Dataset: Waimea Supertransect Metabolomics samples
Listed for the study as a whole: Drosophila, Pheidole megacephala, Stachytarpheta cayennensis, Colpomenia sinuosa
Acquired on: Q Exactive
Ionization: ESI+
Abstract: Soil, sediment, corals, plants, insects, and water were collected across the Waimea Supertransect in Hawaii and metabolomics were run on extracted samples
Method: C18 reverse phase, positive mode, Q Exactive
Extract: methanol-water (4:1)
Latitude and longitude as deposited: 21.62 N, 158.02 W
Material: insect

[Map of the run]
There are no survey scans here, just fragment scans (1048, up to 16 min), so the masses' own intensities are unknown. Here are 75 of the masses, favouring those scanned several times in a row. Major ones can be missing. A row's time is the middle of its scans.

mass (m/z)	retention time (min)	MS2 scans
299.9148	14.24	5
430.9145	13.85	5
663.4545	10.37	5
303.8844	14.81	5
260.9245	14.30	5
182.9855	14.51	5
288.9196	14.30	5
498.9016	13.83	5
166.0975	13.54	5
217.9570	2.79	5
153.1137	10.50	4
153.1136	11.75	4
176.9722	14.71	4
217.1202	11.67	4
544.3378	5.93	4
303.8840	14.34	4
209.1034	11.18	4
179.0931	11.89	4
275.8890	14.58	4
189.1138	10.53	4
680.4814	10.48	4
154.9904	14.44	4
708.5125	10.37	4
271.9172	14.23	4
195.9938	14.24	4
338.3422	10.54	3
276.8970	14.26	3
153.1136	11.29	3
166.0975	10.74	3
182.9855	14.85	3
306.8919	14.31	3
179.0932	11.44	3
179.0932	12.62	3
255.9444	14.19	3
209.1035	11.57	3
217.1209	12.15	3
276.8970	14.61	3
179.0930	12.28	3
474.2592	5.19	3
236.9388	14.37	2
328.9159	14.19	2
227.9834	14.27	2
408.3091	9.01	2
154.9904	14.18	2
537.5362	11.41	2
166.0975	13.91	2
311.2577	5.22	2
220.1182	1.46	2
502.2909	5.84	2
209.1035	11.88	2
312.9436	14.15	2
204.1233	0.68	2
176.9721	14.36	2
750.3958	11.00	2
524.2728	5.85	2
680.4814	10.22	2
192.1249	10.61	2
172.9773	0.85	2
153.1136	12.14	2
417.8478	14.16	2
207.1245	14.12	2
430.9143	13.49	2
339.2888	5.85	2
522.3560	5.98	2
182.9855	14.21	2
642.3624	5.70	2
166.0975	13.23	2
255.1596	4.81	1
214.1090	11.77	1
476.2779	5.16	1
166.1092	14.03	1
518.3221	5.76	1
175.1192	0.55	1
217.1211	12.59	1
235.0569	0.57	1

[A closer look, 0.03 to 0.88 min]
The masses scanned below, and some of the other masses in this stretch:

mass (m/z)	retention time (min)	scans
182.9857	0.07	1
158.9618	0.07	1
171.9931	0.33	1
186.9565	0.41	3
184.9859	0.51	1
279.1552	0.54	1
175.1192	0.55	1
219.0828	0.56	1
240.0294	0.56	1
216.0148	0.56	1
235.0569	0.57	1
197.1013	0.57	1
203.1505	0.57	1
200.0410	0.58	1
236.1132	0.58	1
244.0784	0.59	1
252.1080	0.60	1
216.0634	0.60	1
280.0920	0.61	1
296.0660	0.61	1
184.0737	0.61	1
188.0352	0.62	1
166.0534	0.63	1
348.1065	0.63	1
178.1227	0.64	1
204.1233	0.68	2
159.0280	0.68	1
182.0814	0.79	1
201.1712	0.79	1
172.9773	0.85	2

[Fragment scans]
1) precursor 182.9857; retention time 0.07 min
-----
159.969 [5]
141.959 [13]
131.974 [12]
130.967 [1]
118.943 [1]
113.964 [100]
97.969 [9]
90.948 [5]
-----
Likely inorganic or metal-containing ion.

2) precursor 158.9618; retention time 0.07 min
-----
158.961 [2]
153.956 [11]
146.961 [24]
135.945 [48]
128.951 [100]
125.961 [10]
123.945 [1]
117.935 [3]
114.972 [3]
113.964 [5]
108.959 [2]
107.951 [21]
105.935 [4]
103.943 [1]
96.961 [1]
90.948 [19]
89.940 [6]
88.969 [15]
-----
Likely salt cluster ion.

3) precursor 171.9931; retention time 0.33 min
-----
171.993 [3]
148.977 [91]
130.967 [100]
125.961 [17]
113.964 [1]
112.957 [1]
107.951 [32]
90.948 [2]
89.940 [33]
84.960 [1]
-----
Likely inorganic or metal-containing ion.

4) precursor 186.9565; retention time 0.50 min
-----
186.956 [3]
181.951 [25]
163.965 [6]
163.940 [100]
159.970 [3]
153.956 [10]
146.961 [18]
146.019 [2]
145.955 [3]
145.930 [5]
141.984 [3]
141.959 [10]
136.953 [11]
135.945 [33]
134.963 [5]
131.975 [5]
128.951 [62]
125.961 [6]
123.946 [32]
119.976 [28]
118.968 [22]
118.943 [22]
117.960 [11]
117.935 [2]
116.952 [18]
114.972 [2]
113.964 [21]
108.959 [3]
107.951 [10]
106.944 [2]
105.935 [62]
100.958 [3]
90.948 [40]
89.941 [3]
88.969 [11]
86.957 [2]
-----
Likely inorganic or metal-containing ion.

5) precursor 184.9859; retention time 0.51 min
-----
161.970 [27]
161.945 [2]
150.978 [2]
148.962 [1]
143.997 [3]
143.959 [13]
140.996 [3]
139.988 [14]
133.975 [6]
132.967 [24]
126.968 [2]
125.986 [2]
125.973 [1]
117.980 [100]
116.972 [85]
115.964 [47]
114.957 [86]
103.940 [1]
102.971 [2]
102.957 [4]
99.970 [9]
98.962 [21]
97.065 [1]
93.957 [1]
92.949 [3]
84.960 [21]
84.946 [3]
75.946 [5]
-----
Likely inorganic or metal-containing ion.

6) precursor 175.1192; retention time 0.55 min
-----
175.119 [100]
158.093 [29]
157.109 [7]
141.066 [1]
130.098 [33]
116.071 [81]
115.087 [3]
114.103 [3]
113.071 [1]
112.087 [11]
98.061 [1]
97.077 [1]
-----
[M+H]+ of C6H14N4O2, probably Arginine, NC(N)=NCCCC(N)C(=O)O. Class: Carboxylic acids and derivatives.
Ranked candidates for C6H14N4O2 [M+H]+: Arginine, NC(N)=NCCCC(N)C(=O)O, p=89%; something else, p=11%
Fragment ions: 175.119 C6H15N4O2+ (precursor); 158.093 C6H12N3O2+ loss of NH3; 157.109 C6H13N4O+ loss of H2O; 130.098 C5H12N3O+ loss of CH3NO; 116.071 C5H10NO2+ from *CCCC(N)C(=O)O; 112.087 C5H10N3+ loss of CH5NO2

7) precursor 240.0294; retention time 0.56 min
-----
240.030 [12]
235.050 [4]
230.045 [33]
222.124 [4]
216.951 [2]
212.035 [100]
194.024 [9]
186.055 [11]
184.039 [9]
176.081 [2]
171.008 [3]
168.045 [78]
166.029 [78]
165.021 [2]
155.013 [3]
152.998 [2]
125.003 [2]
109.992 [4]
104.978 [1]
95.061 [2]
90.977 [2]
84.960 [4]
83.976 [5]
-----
Neutral losses: CO to 212.035, C2H2O3 to 166.029. No formula scored well. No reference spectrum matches.

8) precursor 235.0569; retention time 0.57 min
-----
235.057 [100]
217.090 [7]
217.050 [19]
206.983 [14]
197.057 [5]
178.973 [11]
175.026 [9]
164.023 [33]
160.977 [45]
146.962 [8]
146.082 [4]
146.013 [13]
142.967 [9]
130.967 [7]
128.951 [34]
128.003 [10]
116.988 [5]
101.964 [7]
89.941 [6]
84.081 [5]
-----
Tentative composition C7H11N2O7+. A better scan would help confirm this. Much of the strong signal is not assigned to this ion.

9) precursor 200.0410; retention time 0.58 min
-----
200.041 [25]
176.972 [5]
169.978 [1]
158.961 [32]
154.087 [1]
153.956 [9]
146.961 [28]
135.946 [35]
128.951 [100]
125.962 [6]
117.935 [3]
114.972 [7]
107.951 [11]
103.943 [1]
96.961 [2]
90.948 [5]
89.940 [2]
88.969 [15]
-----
Likely inorganic or metal-containing ion.

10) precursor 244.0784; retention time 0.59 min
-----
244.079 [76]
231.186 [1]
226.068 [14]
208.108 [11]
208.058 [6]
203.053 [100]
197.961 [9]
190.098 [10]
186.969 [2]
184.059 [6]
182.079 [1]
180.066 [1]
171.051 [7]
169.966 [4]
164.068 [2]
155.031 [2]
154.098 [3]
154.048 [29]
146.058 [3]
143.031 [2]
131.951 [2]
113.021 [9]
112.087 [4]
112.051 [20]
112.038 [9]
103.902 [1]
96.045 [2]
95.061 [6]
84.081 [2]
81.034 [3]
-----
Tentative composition C8H15NNaO6+. A better scan would help confirm this.
Ranked candidates for C8H15NO6 [M+Na]+: N-Acetyl-D-Mannosamine, CC(=O)NC(C=O)C(O)C(O)C(O)CO, p=15%; N-acetylglucosamine, CC(=O)NC1C(O)OC(CO)C(O)C1O, p=8%; something else, p=77%
Fragment ions: 244.079 C8H15NNaO6+ (precursor); 203.053 C6H12NaO6+ loss of C2H3N; 184.059 C6H11NNaO4+ loss of C2H4O2; 154.048 C5H9NNaO3+ loss of C3H6O3; 113.021 C3H6NaO3+ loss of C5H9NO3; 112.038 C3H7NNaO2+ loss of C5H8O4

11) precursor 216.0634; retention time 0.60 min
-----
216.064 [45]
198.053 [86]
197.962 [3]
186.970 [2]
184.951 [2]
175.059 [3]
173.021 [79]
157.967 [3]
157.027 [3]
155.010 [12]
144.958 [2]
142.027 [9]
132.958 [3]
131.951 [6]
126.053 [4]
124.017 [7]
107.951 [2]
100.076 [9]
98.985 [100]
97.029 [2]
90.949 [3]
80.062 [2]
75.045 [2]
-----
[M+H]+ of C5H14NO6P, probably glycerol-3-phosphoethanolamine, NCCOP(=O)(O)OCC(O)CO.
Ranked candidates for C5H14NO6P [M+H]+: glycerol-3-phosphoethanolamine, NCCOP(=O)(O)OCC(O)CO, p=90%; something else, p=10%
Fragment ions: 216.064 C5H15NO6P+ (precursor); 198.053 C5H13NO5P+ loss of H2O; 173.021 C3H10O6P+ loss of C2H5N; 155.010 C3H8O5P+ loss of C2H7NO; 142.027 C2H9NO4P+ loss of C3H6O2; 124.017 C2H7NO3P+ loss of C3H8O3; 100.076 C5H10NO+; 98.985 H4O4P+ loss of C5H11NO2

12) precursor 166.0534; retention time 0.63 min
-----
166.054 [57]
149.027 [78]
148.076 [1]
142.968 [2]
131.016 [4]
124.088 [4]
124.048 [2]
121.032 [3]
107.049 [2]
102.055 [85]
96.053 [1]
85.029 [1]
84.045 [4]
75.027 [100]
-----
[M+H]+ of C5H11NO3S, probably Methionine sulfoxide, C[S+]([O-])CCC(N)C(=O)O. Class: Carboxylic acids and derivatives.
Ranked candidates for C5H11NO3S [M+H]+: Methionine sulfoxide, C[S+]([O-])CCC(N)C(=O)O, p=87%; something else, p=13%
Fragment ions: 166.054 C5H12NO3S+ (precursor); 149.027 C5H9O3S+ loss of NH3; 102.055 C4H8NO2+ from *CCC(N)C(=O)O; 84.045 C4H6NO+; 75.027 C3H7S+ loss of C2H5NO3

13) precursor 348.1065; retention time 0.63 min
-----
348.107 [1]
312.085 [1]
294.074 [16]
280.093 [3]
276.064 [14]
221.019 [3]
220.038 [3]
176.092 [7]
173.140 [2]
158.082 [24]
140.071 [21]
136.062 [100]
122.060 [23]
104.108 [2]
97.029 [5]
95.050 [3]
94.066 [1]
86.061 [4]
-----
Fragments with one fitting formula: 158.082 C7H12NO3+, 136.062 C5H6N5+, 122.060 C7H8NO+, 97.029 C5H5O2+. No formula scored well. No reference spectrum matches.

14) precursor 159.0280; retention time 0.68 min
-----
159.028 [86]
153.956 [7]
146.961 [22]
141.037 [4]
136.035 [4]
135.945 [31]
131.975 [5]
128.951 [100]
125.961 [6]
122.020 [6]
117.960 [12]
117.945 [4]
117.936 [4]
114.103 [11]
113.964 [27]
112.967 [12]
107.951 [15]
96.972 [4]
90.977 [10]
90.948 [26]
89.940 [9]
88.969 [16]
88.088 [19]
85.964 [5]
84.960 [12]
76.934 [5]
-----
Likely inorganic or metal-containing ion.

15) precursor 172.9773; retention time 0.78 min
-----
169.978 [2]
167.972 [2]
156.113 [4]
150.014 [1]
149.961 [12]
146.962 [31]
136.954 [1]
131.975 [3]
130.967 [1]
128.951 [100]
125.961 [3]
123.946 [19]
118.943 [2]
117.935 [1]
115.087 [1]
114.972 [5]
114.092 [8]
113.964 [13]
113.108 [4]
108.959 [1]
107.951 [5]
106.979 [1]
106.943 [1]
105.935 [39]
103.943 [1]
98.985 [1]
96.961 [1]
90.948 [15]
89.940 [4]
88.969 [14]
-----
Likely inorganic or metal-containing ion.

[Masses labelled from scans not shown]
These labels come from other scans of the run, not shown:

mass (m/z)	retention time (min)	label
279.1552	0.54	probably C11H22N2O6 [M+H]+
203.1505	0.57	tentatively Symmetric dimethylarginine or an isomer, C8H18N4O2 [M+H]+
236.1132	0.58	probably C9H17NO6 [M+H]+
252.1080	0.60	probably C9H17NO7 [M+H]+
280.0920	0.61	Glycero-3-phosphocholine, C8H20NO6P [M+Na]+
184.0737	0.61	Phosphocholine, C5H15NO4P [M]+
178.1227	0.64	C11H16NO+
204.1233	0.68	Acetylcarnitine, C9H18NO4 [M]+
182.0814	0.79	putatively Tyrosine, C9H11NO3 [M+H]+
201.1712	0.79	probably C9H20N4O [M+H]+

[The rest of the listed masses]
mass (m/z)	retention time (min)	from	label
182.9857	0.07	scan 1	probably an inorganic or metal-containing ion
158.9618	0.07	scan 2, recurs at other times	probably a salt cluster ion (perhaps background, or a peak's tail)
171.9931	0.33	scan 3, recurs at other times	probably an inorganic or metal-containing ion (perhaps background, or a peak's tail)
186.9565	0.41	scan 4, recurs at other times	probably an inorganic or metal-containing ion (perhaps background, or a peak's tail)
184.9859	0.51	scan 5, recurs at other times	probably an inorganic or metal-containing ion (perhaps background, or a peak's tail)
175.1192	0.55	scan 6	likely Arginine, C6H14N4O2 [M+H]+
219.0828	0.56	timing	probably [M+2Na-H]+ of the molecule that gives 175.1192 (likely Arginine)
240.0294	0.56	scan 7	unassigned
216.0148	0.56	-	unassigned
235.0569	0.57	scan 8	tentatively C7H11N2O7+ (the spectrum may be mixed)
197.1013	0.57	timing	probably [M+Na]+ of the molecule that gives 175.1192 (likely Arginine)
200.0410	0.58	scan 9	probably an inorganic or metal-containing ion
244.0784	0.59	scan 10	tentatively C8H15NNaO6+
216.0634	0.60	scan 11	likely glycerol-3-phosphoethanolamine, C5H14NO6P [M+H]+
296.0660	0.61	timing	probably [M+K]+ of the molecule that gives 280.0920 (Glycero-3-phosphocholine)
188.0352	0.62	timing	probably [M+Na]+ of the molecule that gives 166.0534 (likely Methionine sulfoxide)
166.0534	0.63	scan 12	likely Methionine sulfoxide, C5H11NO3S [M+H]+
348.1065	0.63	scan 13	unassigned
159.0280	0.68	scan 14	probably an inorganic or metal-containing ion
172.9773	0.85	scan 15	probably an inorganic or metal-containing ion

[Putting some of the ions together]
- At 0.55 min, 3 masses probably come from one molecule, likely Arginine (C6H14N4O2): 175.1192 [M+H]+, 197.1013 [M+Na]+ and 219.0828 [M+2Na-H]+.
- At 0.61 min, 2 masses probably come from one molecule, Glycero-3-phosphocholine (C8H20NO6P): 280.0920 [M+Na]+ and 296.0660 [M+K]+.
- At 0.63 min, 2 masses probably come from one molecule, likely Methionine sulfoxide (C5H11NO3S): 166.0534 [M+H]+ and 188.0352 [M+Na]+.